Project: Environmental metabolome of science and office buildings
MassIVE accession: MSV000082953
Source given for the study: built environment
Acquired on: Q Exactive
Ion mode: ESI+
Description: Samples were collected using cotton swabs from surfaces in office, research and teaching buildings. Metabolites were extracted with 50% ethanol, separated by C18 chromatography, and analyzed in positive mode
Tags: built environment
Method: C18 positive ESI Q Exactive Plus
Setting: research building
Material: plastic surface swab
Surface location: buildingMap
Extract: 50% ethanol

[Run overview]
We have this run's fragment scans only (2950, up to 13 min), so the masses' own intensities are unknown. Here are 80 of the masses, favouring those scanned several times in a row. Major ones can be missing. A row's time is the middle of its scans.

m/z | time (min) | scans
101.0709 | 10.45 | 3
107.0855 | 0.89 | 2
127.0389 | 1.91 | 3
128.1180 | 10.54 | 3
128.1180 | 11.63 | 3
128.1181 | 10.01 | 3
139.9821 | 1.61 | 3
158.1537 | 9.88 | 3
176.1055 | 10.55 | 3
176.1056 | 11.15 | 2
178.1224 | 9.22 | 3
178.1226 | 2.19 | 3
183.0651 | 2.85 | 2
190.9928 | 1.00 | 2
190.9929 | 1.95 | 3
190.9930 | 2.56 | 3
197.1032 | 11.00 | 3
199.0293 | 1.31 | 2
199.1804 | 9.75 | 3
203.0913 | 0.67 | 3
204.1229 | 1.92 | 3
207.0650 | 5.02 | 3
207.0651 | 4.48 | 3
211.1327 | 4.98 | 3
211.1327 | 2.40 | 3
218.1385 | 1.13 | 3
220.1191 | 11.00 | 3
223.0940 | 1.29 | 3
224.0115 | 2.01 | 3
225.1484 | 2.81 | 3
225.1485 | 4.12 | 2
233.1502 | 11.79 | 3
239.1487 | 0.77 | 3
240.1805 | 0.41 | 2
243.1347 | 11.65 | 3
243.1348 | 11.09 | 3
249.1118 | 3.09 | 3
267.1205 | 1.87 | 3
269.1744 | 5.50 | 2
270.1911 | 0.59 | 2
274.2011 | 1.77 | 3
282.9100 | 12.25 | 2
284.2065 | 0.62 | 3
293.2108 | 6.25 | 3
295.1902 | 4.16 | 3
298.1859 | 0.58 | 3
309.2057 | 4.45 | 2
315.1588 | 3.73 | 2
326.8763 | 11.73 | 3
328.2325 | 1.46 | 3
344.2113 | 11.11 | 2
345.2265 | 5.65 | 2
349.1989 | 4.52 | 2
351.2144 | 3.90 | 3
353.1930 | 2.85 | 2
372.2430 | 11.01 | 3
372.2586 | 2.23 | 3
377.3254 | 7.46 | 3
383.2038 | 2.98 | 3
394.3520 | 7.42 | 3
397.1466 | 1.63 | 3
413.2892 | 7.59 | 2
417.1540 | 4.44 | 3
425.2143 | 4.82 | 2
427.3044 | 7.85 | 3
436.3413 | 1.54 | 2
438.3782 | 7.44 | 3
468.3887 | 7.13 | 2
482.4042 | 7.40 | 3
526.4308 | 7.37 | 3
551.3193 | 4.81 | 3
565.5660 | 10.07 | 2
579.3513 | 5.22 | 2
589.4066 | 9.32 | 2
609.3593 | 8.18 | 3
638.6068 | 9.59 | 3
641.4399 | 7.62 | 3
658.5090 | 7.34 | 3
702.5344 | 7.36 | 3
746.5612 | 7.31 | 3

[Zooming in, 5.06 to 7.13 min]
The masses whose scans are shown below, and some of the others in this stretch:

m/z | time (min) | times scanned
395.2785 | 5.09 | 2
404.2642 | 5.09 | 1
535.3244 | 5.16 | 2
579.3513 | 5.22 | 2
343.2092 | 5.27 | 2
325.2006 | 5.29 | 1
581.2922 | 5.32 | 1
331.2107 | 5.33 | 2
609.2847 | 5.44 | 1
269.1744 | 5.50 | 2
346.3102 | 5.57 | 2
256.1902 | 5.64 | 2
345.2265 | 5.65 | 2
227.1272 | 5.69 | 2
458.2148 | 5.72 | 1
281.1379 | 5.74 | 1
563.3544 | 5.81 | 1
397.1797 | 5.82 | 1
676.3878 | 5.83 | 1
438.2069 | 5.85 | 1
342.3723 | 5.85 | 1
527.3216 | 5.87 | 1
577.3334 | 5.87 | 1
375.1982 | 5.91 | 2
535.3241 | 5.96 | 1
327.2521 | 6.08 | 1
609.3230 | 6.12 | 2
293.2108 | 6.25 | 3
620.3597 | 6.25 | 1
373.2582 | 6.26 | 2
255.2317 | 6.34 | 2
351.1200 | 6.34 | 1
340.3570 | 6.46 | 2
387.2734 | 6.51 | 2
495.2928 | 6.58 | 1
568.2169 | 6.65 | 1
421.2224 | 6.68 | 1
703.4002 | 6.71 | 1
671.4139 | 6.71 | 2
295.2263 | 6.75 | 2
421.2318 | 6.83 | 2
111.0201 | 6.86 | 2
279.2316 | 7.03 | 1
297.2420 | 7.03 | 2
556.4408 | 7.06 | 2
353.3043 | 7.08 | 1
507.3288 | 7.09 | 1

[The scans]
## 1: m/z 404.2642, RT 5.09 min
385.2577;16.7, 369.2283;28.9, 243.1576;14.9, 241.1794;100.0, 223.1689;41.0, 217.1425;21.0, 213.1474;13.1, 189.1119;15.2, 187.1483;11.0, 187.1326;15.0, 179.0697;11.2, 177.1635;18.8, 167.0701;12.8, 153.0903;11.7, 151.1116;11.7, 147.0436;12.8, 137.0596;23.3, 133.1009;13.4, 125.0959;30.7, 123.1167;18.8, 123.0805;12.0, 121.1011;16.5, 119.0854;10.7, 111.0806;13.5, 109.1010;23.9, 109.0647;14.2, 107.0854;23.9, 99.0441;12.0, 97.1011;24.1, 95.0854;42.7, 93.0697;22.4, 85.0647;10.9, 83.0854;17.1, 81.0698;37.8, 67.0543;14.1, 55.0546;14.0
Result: Best ion formula, uncertain: C20H38NO7+. Confidence 0.61.
Annotated peaks:
  241.1794 C14H25O3+ (C6H13NO4 lost)
  223.1689 C14H23O2+ (C6H15NO5 lost)
  217.1425 C11H21O4+ (C9H17NO3 lost)
  213.1474 C12H21O3+ (C8H17NO4 lost)
  189.1119 C9H17O4+
  187.1483 C14H19+
  187.1326 C10H19O3+
  179.0697 C10H11O3+
  177.1635 C13H21+
  167.0701 C9H11O3+
  153.0903 C9H13O2+
  151.1116 C10H15O+
  147.0436 C9H7O2+
  137.0596 C8H9O2+
  133.1009 C10H13+
  123.1167 C9H15+
  123.0805 C8H11O+
  121.1011 C9H13+
  119.0854 C9H11+
  111.0806 C7H11O+
  109.1010 C8H13+
  109.0647 C7H9O+
  107.0854 C8H11+
  99.0441 C5H7O2+
  97.1011 C7H13+
  95.0854 C7H11+
  93.0697 C7H9+
  85.0647 C5H9O+
  83.0854 C6H11+
  81.0698 C6H9+
  67.0543 C5H7+
  55.0546 C4H7+

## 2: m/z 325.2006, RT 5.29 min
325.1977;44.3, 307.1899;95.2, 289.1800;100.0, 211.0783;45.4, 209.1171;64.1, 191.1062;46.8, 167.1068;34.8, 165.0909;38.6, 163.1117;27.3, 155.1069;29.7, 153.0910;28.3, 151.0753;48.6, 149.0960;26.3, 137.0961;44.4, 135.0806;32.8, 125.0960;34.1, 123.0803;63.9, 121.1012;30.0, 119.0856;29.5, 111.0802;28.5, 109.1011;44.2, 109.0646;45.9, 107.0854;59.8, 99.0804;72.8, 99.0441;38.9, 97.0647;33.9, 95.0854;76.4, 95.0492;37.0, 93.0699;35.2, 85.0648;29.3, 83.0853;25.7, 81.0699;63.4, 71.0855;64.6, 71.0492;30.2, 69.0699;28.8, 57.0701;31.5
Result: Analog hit: FA 18:3;O2 | [M+H-H2O]+ | delta +31.9898 | +O2. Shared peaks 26, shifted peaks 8. Ion formula C18H29O5+. The formula is firmer than the structure.
Annotated peaks:
  325.1977 precursor
  307.1899 C18H27O4+ (H2O lost)
  209.1171 C12H17O3+ (C6H12O2 lost)
  191.1062 C12H15O2+ (C6H14O3 lost)
  167.1068 C10H15O2+ (C8H14O3 lost)
  165.0909 C10H13O2+ (C8H16O3 lost)
  163.1117 C11H15O+ (C7H14O4 lost)
  155.1069 C9H15O2+ (C9H14O3 lost)
  153.0910 C9H13O2+ (C9H16O3 lost)
  151.0753 C9H11O2+ (C9H18O3 lost)
  149.0960 C10H13O+ (C8H16O4 lost)
  137.0961 C9H13O+ (C9H16O4 lost)
  135.0806 C9H11O+ (C9H18O4 lost)
  123.0803 C8H11O+
  121.1012 C9H13+
  119.0856 C9H11+
  111.0802 C7H11O+
  109.1011 C8H13+
  109.0646 C7H9O+
  107.0854 C8H11+
  99.0441 C5H7O2+
  97.0647 C6H9O+
  95.0854 C7H11+
  95.0492 C6H7O+
  93.0699 C7H9+
  85.0648 C5H9O+
  83.0853 C6H11+
  81.0699 C6H9+
  71.0492 C4H7O+
  69.0699 C5H9+

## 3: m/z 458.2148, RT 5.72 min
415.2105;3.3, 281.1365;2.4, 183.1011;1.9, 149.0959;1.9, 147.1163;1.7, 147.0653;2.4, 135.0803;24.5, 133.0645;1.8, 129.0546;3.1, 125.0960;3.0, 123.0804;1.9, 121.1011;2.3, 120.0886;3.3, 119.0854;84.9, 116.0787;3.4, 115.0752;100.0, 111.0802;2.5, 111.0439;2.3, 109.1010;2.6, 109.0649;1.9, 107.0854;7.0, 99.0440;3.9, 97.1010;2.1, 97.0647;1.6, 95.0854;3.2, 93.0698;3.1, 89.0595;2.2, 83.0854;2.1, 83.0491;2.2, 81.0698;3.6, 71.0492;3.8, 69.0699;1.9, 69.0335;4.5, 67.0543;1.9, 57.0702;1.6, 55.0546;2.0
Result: Fragments with one fitting formula: 135.0803 C9H11O+, 119.0854 C9H11+, 115.0752 C6H11O2+, 107.0854 C8H11+. Tentative formulas, best first: C23H33NNaO7+, score 0.25.

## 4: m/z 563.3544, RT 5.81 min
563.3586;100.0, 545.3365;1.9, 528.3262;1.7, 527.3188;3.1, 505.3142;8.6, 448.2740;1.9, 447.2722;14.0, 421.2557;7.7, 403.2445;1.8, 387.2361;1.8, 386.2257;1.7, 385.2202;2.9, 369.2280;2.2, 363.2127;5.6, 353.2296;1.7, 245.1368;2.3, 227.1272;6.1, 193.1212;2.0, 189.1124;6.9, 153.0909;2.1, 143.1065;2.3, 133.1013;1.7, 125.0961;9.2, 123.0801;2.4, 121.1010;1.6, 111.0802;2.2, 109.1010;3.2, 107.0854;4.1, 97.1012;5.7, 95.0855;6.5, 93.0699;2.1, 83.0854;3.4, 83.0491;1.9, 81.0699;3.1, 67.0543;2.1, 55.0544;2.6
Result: Fragments with one fitting formula: 153.0909 C9H13O2+, 143.1065 C8H15O2+, 133.1013 C10H13+, 123.0801 C8H11O+, 121.1010 C9H13+, 111.0802 C7H11O+, 109.1010 C8H13+, 107.0854 C8H11+, 97.1012 C7H13+, 95.0855 C7H11+, 93.0699 C7H9+, 83.0854 C6H11+, 83.0491 C5H7O+, 81.0699 C6H9+, 67.0543 C5H7+, 55.0544 C4H7+.

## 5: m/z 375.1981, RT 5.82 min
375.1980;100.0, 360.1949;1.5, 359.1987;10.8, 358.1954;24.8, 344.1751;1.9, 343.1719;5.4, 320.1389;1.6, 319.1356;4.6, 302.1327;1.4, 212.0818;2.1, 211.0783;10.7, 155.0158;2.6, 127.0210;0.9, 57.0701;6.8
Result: Likely formula C22H30O3S ([M+H]+, ion C22H31O3S+). Confidence 0.76. Likely class: Benzene and substituted derivatives.
Ranked candidates for C22H30O3S [M+H]+:
  Cc1cc(O)c(C(C)(C)C)cc1S(=O)c1cc(C(C)(C)C)c(O)cc1C 36%
  Cc1cc(S(=O)c2cc(C)c(O)c(C(C)(C)C)c2)cc(C(C)(C)C)c1O 18%
  not listed 46%
Annotated peaks:
  375.1980 precursor
  358.1954 C22H30O2S+•
  343.1719 C21H27O2S+ (CH4O lost)
  319.1356 C18H23O3S+ (C4H8 lost)
  211.0783 C11H15O2S+ (C11H16O lost)
  155.0158 C7H7O2S+
  57.0701 C4H9+

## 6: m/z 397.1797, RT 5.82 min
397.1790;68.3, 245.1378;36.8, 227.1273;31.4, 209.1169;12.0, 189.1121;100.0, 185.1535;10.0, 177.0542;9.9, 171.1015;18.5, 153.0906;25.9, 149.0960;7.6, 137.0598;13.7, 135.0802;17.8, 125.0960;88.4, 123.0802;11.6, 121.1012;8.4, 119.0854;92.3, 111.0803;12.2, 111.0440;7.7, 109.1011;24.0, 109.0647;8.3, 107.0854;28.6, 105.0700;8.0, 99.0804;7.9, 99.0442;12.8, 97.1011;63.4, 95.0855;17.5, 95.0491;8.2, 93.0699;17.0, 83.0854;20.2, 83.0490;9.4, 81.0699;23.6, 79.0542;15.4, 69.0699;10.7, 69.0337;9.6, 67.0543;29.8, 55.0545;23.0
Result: Appears at about the same time as scan 5, and together they fit one molecule, C22H30O3S, as [M+H]+ there and [M+Na]+ here. So this ion is probably C22H30NaO3S+.
Annotated peaks:
  397.1790 precursor
  209.1169 C12H17O3+ (C10H13NaS lost)
  185.1535 C11H21O2+
  177.0542 C10H9O3+
  171.1015 C9H15O3+
  153.0906 C9H13O2+
  149.0960 C10H13O+
  137.0598 C8H9O2+
  135.0802 C9H11O+
  123.0802 C8H11O+
  121.1012 C9H13+
  119.0854 C9H11+
  111.0803 C7H11O+
  111.0440 C6H7O2+
  109.1011 C8H13+
  109.0647 C7H9O+
  107.0854 C8H11+
  105.0700 C8H9+
  99.0804 C6H11O+
  99.0442 C5H7O2+
  97.1011 C7H13+
  95.0855 C7H11+
  95.0491 C6H7O+
  93.0699 C7H9+
  83.0854 C6H11+
  83.0490 C5H7O+
  81.0699 C6H9+
  79.0542 C6H7+
  69.0699 C5H9+
  69.0337 C4H5O+
  67.0543 C5H7+
  55.0545 C4H7+

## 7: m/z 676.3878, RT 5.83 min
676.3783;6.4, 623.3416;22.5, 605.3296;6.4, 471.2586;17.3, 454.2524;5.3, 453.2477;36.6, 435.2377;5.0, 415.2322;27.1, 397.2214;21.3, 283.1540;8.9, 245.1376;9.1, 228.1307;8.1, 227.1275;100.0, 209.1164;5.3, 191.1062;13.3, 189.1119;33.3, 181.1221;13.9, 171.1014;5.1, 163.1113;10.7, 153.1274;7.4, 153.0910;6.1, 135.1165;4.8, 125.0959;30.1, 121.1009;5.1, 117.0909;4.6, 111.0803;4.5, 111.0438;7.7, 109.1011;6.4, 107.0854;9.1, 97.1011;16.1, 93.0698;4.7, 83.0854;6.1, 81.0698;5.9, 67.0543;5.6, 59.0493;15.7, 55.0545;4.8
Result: Fragments with one fitting formula: 171.1014 C9H15O3+, 163.1113 C11H15O+, 153.1274 C10H17O+, 153.0910 C9H13O2+, 121.1009 C9H13+, 111.0438 C6H7O2+, 109.1011 C8H13+, 107.0854 C8H11+, 97.1011 C7H13+, 83.0854 C6H11+, 81.0698 C6H9+, 67.0543 C5H7+, 59.0493 C3H7O+. Tentative formulas, best first: C33H58NO13+, score 0.23.

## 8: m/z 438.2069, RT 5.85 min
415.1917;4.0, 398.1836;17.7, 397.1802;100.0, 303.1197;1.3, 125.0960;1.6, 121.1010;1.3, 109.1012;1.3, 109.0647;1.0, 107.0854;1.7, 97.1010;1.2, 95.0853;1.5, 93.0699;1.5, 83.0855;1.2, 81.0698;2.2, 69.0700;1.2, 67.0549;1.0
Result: Tentative formulas, best first: C29H28NO3+, score 0.12.

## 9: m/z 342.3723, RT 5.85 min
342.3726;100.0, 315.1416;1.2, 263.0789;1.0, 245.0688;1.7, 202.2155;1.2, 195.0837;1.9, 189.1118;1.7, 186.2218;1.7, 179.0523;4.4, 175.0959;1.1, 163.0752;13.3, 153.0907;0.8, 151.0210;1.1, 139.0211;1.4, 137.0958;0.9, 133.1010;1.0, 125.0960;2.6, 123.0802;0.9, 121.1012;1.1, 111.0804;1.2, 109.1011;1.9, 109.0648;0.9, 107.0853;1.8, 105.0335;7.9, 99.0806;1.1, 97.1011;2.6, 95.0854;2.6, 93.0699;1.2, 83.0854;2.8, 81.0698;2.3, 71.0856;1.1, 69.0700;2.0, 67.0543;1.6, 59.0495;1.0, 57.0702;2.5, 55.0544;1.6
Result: Best ion formula, uncertain: C22H48NO+. This scan alone may not settle the call.

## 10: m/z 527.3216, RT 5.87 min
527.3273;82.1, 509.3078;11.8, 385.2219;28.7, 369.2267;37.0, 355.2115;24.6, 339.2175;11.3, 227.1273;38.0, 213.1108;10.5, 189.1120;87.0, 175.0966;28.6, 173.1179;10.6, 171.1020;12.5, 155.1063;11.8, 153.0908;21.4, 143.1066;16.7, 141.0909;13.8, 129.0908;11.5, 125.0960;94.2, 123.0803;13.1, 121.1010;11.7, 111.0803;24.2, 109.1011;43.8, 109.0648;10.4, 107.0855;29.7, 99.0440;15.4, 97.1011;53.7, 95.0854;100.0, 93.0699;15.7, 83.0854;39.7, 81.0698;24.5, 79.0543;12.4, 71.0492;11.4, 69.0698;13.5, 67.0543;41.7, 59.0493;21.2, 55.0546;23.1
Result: Tentative formulas, best first: C28H47O9+, score 0.82; C29H51O4S2+, score 0.09. Under C28H47O9+: assigned ions: 385.2219 C20H33O7+, 369.2267 C20H33O6+, 355.2115 C19H31O6+, 227.1273 C12H19O4+, 189.1120 C9H17O4+, 175.0966 C8H15O4+, 173.1179 C9H17O3+, 171.1020 C9H15O3+, 155.1063 C9H15O2+, 153.0908 C9H13O2+, 143.1066 C8H15O2+, 141.0909 C8H13O2+, 129.0908 C7H13O2+, 123.0803 C8H11O+, 121.1010 C9H13+, 111.0803 C7H11O+, 109.1011 C8H13+, 109.0648 C7H9O+, 107.0855 C8H11+, 99.0440 C5H7O2+, 97.1011 C7H13+, 95.0854 C7H11+, 93.0699 C7H9+, 83.0854 C6H11+, 81.0698 C6H9+, 79.0543 C6H7+, 71.0492 C4H7O+, 69.0698 C5H9+, 67.0543 C5H7+, 59.0493 C3H7O+, 55.0546 C4H7+.

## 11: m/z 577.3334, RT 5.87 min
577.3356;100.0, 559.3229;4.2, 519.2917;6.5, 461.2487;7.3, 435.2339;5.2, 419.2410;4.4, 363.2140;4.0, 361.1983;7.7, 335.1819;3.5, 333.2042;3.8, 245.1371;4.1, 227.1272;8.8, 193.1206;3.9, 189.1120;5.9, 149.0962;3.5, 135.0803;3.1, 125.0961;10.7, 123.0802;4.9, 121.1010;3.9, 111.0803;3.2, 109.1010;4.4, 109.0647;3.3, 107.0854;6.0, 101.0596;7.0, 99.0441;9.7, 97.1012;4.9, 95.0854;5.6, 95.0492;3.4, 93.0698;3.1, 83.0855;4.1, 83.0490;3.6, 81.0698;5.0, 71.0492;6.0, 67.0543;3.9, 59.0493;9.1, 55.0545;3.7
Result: Best ion formula, uncertain: C30H50NaO9+. Confidence 0.56.
Annotated peaks:
  577.3356 precursor
  559.3229 C30H48NaO8+ (H2O lost)
  519.2917 C27H44NaO8+ (C3H6O lost)
  435.2339 C22H36NaO7+ (C8H14O2 lost)
  363.2140 C19H32NaO5+
  361.1983 C19H30NaO5+
  335.1819 C17H28NaO5+
  333.2042 C18H30NaO4+
  227.1272 C12H19O4+
  193.1206 C10H18NaO2+
  189.1120 C9H17O4+
  149.0962 C10H13O+
  135.0803 C9H11O+
  123.0802 C8H11O+
  121.1010 C9H13+
  111.0803 C7H11O+
  109.1010 C8H13+
  109.0647 C7H9O+
  107.0854 C8H11+
  101.0596 C5H9O2+
  99.0441 C5H7O2+
  97.1012 C7H13+
  95.0854 C7H11+
  95.0492 C6H7O+
  93.0698 C7H9+
  83.0855 C6H11+
  83.0490 C5H7O+
  81.0698 C6H9+
  71.0492 C4H7O+
  67.0543 C5H7+
  59.0493 C3H7O+
  55.0545 C4H7+

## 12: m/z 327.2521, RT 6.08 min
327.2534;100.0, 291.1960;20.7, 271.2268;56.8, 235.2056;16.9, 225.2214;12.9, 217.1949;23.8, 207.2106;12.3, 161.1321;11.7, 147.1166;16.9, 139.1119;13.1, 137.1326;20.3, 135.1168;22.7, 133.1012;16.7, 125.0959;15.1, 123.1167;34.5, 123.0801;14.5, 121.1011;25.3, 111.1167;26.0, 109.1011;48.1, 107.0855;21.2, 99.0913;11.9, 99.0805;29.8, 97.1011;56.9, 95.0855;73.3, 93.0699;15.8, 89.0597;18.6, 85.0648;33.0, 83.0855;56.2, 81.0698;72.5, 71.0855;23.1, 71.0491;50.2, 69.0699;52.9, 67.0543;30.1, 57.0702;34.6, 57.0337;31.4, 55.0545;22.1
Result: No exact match. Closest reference: MG 16:1 ([M+H-H2O]+ 311.2581), shifted by +15.9949 (+O). (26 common, 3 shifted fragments) Ion formula C19H35O4+. Likely change: an extra oxygen (hydroxylated or oxidized form). Treat the relationship as a lead only.
Annotated peaks:
  327.2534 precursor
  235.2056 C16H27O+ (C3H8O3 lost)
  139.1119 C9H15O+ (C10H20O3 lost)
  137.1326 C10H17+ (C9H18O4 lost)
  135.1168 C10H15+ (C9H20O4 lost)
  123.1167 C9H15+
  123.0801 C8H11O+
  121.1011 C9H13+
  111.1167 C8H15+
  109.1011 C8H13+
  107.0855 C8H11+
  99.0805 C6H11O+
  97.1011 C7H13+
  95.0855 C7H11+
  93.0699 C7H9+
  85.0648 C5H9O+
  83.0855 C6H11+
  81.0698 C6H9+
  71.0855 C5H11+
  71.0491 C4H7O+
  69.0699 C5H9+
  67.0543 C5H7+
  57.0702 C4H9+
  57.0337 C3H5O+
  55.0545 C4H7+

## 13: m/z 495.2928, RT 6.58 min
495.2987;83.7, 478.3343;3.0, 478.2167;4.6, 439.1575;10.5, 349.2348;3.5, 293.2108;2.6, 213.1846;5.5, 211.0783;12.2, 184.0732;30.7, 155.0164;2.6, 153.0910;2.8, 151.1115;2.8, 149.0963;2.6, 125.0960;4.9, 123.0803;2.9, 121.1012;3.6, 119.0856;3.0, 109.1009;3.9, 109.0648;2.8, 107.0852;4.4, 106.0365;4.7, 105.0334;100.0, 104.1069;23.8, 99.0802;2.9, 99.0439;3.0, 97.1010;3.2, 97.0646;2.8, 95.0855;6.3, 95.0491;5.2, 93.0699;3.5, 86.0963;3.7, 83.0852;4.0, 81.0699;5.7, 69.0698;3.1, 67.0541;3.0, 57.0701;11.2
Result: Fragments with one fitting formula: 104.1069 C5H14NO+, 95.0855 C7H11+, 95.0491 C6H7O+, 81.0699 C6H9+, 57.0701 C4H9+. Possible markers: 104.1069 (choline).

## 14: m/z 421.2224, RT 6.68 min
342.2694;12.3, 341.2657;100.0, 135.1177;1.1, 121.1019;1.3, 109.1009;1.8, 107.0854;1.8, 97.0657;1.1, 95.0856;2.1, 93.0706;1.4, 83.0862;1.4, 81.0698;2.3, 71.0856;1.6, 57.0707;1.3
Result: Likely formula C18H38O7S ([M+Na]+, ion C18H38NaO7S+). Confidence 0.94.
Ranked candidates for C18H38O7S [M+Na]+:
  2-[2-(2-dodecoxyethoxy)ethoxy]ethyl hydrogen sulfate, CCCCCCCCCCCCOCCOCCOCCOS(=O)(=O)O 28%
  not listed 72%
Annotated peaks:
  341.2657 C18H38NaO4+ (SO3 lost)

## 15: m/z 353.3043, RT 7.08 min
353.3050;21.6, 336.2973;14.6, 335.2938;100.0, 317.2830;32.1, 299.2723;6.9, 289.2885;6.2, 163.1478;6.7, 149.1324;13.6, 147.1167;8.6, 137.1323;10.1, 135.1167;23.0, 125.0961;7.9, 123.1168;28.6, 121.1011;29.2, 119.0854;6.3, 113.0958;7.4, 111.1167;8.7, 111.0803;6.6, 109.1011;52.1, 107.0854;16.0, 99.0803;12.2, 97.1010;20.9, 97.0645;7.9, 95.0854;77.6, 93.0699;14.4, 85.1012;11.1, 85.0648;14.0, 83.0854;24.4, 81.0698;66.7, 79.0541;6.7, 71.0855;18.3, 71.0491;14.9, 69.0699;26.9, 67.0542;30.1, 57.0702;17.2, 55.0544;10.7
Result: The ion is C22H41O3+. Confidence 0.99.
Annotated peaks:
  353.3050 precursor
  335.2938 C22H39O2+ (H2O lost)
  317.2830 C22H37O+ (2 H2O lost)
  299.2723 C22H35+ (3 H2O lost)
  289.2885 C21H37+ (CH2O2 + H2O lost)
  163.1478 C12H19+ (C10H22O3 lost)
  149.1324 C11H17+
  147.1167 C11H15+
  137.1323 C10H17+
  135.1167 C10H15+
  123.1168 C9H15+
  121.1011 C9H13+
  119.0854 C9H11+
  113.0958 C7H13O+
  111.1167 C8H15+
  111.0803 C7H11O+
  109.1011 C8H13+
  107.0854 C8H11+
  99.0803 C6H11O+
  97.1010 C7H13+
  97.0645 C6H9O+
  95.0854 C7H11+
  93.0699 C7H9+
  85.1012 C6H13+
  85.0648 C5H9O+
  83.0854 C6H11+
  81.0698 C6H9+
  79.0541 C6H7+
  71.0855 C5H11+
  71.0491 C4H7O+
  69.0699 C5H9+
  67.0542 C5H7+
  57.0702 C4H9+
  55.0544 C4H7+

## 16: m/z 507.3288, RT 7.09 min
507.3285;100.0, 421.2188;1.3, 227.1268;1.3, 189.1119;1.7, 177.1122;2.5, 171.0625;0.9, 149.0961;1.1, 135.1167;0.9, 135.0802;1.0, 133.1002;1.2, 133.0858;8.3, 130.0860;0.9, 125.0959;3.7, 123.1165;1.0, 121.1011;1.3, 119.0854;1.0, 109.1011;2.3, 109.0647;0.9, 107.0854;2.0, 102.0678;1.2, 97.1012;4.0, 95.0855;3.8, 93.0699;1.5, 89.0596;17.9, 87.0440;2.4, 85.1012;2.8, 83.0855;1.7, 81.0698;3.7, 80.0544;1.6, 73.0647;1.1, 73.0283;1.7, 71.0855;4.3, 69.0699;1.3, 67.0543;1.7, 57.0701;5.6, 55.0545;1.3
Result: Likely formula C27H48O7 ([M+Na]+, ion C27H48NaO7+). Confidence 0.94.
Ranked candidates for C27H48O7 [M+Na]+:
  CCCCCCC(C)(C)c1ccc(OCCOCCOCCOCCOCCOCCO)cc1 35%
  CCCCCCCCCc1ccc(OCCOCCOCCOCCOCCOCCO)cc1 6%
  not listed 59%
Annotated peaks:
  507.3285 precursor
  421.2188 C21H34NaO7+ (C6H14 lost)
  227.1268 C12H19O4+
  189.1119 C9H17O4+
  171.0625 C6H12NaO4+
  149.0961 C10H13O+
  135.1167 C10H15+
  135.0802 C9H11O+
  133.1002 C10H13+
  123.1165 C9H15+
  121.1011 C9H13+
  119.0854 C9H11+
  109.1011 C8H13+
  109.0647 C7H9O+
  107.0854 C8H11+
  97.1012 C7H13+
  95.0855 C7H11+
  93.0699 C7H9+
  87.0440 C4H7O2+
  85.1012 C6H13+
  83.0855 C6H11+
  81.0698 C6H9+
  73.0647 C4H9O+
  73.0283 C3H5O2+
  71.0855 C5H11+
  69.0699 C5H9+
  67.0543 C5H7+
  57.0701 C4H9+
  55.0545 C4H7+

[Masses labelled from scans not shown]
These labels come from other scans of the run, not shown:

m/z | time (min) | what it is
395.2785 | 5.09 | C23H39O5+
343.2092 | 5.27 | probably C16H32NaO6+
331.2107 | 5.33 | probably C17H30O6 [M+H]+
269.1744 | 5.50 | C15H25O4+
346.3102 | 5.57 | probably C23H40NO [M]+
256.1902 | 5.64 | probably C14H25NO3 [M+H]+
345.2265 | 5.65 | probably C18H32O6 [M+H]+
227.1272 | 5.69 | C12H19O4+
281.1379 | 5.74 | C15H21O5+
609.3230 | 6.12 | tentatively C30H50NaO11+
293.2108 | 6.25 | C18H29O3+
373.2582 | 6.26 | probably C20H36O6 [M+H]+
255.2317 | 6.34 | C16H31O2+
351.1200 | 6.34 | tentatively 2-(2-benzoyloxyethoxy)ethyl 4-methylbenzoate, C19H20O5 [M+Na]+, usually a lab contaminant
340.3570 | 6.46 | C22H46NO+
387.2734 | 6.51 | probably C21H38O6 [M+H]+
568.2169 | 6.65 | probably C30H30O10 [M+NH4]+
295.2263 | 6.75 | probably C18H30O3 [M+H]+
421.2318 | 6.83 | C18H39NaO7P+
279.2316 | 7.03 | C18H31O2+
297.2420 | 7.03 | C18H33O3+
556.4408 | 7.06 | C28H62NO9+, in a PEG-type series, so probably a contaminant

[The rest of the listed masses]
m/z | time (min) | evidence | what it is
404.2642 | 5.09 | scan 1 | tentatively C20H38NO7+
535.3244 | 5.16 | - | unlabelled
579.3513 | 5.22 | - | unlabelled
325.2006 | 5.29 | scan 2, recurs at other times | C18H29O5+ (perhaps background, or a peak's tail)
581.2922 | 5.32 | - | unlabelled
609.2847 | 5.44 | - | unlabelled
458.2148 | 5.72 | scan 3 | unlabelled
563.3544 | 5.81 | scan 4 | unlabelled
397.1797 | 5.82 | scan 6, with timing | probably [M+Na]+ of the molecule that gives 375.1982 (C22H30O3S)
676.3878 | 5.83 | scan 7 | unlabelled
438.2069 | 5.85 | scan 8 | unlabelled
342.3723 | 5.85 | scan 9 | tentatively C22H48NO+
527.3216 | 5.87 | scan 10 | unlabelled
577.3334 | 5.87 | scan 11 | tentatively C30H50NaO9+
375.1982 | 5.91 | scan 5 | probably C22H30O3S [M+H]+
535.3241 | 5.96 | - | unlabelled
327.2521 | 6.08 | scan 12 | C19H35O4+
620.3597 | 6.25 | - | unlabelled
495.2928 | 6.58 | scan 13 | unlabelled
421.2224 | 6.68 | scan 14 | probably C18H38O7S [M+Na]+
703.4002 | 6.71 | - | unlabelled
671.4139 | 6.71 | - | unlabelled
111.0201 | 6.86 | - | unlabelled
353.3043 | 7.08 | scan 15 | C22H41O3+
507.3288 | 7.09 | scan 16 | probably C27H48O7 [M+Na]+

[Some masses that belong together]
- At 5.91 min, 2 masses probably come from one molecule, C22H30O3S: 375.1982 [M+H]+ and 397.1797 [M+Na]+.